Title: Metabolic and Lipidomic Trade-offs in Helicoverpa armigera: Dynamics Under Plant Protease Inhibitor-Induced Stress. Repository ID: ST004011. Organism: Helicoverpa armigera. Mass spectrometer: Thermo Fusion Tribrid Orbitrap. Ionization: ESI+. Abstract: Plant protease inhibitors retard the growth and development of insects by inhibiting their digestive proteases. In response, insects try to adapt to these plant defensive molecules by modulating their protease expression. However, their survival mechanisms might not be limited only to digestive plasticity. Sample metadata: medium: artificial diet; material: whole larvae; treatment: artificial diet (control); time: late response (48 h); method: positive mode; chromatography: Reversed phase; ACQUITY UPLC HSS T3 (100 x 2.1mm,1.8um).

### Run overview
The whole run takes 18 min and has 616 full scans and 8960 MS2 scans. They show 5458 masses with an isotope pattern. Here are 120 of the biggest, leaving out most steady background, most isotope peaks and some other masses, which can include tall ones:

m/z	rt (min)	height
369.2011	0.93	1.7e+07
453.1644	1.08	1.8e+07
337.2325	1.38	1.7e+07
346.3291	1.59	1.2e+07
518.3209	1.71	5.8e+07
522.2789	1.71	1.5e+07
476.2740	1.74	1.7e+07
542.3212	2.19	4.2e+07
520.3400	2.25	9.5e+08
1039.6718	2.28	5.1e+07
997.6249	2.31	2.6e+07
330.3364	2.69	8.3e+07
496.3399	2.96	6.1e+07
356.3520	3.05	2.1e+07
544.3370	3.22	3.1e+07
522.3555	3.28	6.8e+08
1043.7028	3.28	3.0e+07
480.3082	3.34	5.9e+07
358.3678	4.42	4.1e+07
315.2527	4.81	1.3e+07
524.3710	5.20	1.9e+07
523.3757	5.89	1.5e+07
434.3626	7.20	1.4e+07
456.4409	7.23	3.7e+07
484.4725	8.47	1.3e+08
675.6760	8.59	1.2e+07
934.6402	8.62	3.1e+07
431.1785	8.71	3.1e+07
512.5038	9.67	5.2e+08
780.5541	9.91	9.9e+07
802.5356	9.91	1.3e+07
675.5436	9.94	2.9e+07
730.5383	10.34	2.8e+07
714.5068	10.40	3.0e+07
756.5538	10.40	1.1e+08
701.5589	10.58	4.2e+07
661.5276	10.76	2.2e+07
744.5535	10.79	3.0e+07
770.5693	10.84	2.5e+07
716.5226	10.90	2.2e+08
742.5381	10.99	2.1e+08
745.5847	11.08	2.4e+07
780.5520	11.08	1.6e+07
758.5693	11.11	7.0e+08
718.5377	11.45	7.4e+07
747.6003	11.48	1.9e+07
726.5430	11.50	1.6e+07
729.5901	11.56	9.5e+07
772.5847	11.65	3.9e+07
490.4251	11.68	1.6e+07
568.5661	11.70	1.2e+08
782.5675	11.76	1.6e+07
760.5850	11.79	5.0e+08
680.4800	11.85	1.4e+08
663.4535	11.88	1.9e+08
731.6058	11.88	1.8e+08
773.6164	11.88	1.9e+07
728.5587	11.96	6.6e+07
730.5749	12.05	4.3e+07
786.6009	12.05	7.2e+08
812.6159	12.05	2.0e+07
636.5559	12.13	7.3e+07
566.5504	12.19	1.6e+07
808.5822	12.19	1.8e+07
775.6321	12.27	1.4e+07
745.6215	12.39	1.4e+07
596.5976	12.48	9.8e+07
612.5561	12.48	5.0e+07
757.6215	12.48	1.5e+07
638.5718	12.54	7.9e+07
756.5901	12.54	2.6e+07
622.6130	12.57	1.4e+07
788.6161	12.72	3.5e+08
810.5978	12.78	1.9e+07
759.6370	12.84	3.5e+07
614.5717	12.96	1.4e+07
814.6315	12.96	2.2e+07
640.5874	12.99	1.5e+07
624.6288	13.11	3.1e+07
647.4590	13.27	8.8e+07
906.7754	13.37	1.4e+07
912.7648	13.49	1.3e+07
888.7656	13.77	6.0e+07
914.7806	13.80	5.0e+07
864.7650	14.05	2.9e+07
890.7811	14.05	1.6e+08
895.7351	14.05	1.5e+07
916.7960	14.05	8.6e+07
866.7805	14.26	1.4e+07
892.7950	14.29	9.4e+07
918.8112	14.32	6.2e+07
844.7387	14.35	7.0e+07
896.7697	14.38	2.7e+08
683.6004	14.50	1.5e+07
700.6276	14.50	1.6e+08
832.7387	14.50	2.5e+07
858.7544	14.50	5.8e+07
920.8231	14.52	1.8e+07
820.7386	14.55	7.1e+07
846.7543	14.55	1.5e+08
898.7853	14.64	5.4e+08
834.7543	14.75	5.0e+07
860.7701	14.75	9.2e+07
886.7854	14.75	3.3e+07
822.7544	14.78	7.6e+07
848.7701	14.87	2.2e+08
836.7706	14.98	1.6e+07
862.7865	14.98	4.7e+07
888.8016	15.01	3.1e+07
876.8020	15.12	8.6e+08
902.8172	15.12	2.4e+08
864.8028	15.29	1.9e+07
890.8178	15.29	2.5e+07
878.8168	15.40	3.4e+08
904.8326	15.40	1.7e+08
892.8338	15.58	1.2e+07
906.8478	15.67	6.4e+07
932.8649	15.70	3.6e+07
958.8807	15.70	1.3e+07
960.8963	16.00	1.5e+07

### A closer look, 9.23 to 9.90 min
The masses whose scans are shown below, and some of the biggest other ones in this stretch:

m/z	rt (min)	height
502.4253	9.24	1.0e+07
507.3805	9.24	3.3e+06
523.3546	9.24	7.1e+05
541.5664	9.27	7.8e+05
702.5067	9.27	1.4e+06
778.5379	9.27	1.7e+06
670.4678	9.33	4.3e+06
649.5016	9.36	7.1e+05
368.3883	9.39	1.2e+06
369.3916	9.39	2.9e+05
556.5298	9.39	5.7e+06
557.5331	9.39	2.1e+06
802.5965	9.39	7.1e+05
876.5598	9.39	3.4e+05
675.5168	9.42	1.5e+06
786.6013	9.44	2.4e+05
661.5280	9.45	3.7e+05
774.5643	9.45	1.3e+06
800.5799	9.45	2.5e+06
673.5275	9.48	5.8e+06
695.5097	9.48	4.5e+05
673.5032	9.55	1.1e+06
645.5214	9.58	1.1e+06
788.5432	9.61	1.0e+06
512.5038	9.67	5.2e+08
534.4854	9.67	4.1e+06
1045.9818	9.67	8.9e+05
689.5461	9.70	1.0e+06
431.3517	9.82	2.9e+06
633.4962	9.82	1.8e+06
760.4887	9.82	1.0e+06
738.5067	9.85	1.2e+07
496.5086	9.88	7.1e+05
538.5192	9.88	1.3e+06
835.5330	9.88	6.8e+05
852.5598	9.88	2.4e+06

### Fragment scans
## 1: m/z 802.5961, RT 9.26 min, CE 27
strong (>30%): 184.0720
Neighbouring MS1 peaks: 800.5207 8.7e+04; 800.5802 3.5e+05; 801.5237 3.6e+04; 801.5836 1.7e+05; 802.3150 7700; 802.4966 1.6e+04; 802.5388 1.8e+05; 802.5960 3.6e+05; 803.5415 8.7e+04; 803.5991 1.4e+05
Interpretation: [M+H]+ of PC 36:2;O, C44H84NO9P.

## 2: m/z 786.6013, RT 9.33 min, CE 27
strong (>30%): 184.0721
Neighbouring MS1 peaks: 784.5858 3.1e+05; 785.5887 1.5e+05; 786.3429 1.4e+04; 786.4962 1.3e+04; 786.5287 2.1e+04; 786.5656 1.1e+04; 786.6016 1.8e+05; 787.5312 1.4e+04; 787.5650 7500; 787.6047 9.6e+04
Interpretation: Fragments are those of a phosphatidylcholine. Mass fits PC 36:2, C44H84NO8P, as [M+H]+.

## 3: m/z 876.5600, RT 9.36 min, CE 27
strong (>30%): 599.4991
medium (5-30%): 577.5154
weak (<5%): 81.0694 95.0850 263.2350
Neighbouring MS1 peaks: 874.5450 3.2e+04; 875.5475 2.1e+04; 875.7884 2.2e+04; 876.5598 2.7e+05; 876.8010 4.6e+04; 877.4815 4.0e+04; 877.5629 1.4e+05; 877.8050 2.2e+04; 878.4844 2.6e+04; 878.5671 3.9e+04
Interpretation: Fragments are those of a phosphatidylinositol. Mass fits PI 36:4, C45H79O13P, as [M+NH4]+.

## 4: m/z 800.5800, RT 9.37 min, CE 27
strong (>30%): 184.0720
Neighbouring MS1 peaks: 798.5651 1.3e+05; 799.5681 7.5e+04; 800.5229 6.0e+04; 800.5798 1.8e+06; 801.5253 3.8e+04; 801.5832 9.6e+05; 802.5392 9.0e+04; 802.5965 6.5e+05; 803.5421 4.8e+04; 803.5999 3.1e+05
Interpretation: A weak lead: PC 36:3;O, C44H82NO9P, [M+H]+.

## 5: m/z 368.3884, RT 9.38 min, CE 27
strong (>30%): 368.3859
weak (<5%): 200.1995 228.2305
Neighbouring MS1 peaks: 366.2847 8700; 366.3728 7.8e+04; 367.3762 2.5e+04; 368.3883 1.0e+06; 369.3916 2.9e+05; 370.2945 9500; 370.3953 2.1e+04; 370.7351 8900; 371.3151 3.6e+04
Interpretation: Ion C24H50NO+, likely [M+H]+ of C24H49NO; structure open.

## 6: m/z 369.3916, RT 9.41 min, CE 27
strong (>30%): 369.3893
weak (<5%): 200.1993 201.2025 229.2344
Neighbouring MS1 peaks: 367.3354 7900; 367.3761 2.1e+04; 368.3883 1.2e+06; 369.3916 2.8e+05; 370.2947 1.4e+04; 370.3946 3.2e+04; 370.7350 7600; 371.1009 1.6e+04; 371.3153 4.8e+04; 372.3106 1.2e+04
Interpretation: The ion is C24H50NO+. What was isolated is the M+1 isotope of that ion.

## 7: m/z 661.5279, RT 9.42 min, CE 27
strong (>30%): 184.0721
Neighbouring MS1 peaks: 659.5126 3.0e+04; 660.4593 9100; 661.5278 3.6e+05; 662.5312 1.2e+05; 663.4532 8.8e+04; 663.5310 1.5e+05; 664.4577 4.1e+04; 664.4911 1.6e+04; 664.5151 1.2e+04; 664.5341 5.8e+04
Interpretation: [M+H]+ of SM 31:1;O2, C36H73N2O6P.

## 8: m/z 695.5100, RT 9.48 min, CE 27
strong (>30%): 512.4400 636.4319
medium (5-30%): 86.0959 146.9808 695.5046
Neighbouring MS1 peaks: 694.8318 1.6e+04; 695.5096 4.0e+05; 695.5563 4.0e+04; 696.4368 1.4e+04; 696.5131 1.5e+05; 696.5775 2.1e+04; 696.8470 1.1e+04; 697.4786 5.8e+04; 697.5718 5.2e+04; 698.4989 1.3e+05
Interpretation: Ion C37H73N2NaO6P+, likely [M+Na]+ of C37H73N2O6P; structure open. Likely class: Sphingolipids.

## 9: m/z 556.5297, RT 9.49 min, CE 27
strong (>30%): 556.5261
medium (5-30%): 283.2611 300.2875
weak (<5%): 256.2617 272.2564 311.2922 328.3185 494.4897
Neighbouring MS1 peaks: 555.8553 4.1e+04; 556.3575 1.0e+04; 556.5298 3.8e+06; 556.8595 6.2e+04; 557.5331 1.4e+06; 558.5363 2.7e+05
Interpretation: Tentative composition C34H70NO4+. Likely class: Fatty Acyls.

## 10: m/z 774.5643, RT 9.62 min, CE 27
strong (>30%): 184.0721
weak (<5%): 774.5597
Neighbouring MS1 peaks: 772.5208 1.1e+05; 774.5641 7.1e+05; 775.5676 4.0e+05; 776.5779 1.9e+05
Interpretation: Probably PC 34:2;O, C42H80NO9P, as [M+H]+.

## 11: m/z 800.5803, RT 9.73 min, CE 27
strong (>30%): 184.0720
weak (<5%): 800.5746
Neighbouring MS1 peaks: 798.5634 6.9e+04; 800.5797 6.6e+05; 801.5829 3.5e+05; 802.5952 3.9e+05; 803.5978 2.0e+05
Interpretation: A weak lead: PC 36:3;O, C44H82NO9P, [M+H]+.

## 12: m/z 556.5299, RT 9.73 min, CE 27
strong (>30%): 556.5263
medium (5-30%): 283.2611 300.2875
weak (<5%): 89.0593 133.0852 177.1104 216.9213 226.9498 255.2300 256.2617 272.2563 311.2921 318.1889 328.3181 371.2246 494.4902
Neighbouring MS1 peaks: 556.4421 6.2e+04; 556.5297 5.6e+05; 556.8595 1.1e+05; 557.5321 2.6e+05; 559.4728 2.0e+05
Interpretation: Tentative composition C34H70NO4+. This scan alone may not settle the call.

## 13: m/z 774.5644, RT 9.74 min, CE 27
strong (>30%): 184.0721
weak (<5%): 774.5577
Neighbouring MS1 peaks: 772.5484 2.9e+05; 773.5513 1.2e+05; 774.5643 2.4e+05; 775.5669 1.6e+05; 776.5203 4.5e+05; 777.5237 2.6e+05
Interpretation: Ion C42H81NO9P+, likely [M+H]+ of C42H80NO9P; structure open.

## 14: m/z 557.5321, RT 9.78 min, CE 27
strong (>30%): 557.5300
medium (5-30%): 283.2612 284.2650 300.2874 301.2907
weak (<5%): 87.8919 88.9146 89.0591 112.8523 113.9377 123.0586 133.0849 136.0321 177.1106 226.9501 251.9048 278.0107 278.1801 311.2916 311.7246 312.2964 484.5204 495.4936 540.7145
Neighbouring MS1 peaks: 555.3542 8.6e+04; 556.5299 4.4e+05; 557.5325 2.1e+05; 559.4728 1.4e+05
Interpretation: Tentative composition C34H70NO4+. What was isolated is the M+1 isotope of that ion.

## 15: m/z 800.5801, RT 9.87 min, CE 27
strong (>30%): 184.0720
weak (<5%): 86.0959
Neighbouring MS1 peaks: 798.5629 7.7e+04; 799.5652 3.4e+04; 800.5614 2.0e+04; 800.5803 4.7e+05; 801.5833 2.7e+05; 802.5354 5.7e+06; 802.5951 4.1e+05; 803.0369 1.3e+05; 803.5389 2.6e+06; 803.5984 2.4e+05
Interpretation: Tentative composition C44H83NO9P+. Likely class: Glycerophospholipids.

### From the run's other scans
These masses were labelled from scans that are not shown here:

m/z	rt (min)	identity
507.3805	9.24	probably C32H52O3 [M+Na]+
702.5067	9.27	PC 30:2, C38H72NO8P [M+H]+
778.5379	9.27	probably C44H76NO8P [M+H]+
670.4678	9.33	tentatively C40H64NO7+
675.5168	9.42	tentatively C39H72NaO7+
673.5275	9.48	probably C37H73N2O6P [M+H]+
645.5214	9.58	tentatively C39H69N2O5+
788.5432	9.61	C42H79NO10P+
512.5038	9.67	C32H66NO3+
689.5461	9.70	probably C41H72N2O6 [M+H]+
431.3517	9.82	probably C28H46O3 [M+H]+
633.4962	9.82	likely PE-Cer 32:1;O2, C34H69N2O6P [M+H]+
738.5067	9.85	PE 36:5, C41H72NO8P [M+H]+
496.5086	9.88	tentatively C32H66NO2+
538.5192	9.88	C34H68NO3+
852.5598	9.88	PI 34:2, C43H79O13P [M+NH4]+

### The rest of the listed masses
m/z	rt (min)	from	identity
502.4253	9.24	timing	probably [M+NH4]+ of the molecule that gives 507.3805 (C32H52O3)
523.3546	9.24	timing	probably [M+K]+ of the molecule that gives 507.3805 (C32H52O3)
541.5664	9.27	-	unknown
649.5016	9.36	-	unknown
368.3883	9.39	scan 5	probably C24H49NO [M+H]+
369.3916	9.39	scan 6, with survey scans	probably an isotope peak of 368.3883
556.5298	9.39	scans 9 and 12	tentatively C34H70NO4+
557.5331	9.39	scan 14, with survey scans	probably an isotope peak of 556.5298
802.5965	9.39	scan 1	PC 36:2;O, C44H84NO9P [M+H]+
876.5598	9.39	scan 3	PI 36:4, C45H79O13P [M+NH4]+
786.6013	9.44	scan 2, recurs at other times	PC 36:2, C44H84NO8P [M+H]+ (perhaps background, or a peak's tail)
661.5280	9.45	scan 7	SM 31:1;O2, C36H73N2O6P [M+H]+
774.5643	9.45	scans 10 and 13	likely PC 34:2;O, C42H80NO9P [M+H]+
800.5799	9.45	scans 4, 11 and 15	tentatively PC 36:3;O, C44H82NO9P [M+H]+
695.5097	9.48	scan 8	probably C37H73N2O6P [M+Na]+
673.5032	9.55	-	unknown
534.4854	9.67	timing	probably [M+Na]+ of the molecule that gives 512.5038 (C32H65NO3)
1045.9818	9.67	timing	probably [2M+Na]+ of the molecule that gives 512.5038 (C32H65NO3)
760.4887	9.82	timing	probably [M+Na]+ of the molecule that gives 738.5067 (PE 36:5)
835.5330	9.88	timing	probably [M+H]+ of the molecule that gives 852.5598 (PI 34:2)

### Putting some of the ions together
- At 9.24 min, 3 masses probably come from one molecule, C32H52O3: 507.3805 [M+Na]+, 502.4253 [M+NH4]+ and 523.3546 [M+K]+.
- At 9.67 min, 3 masses probably come from one molecule, C32H65NO3: 512.5038 [M+H]+, 534.4854 [M+Na]+ and 1045.9818 [2M+Na]+.
- At 9.85 min, 2 masses probably come from one molecule, PE 36:5 (C41H72NO8P): 738.5067 [M+H]+ and 760.4887 [M+Na]+.
- At 9.88 min, 2 masses probably come from one molecule, PI 34:2 (C43H79O13P): 852.5598 [M+NH4]+ and 835.5330 [M+H]+.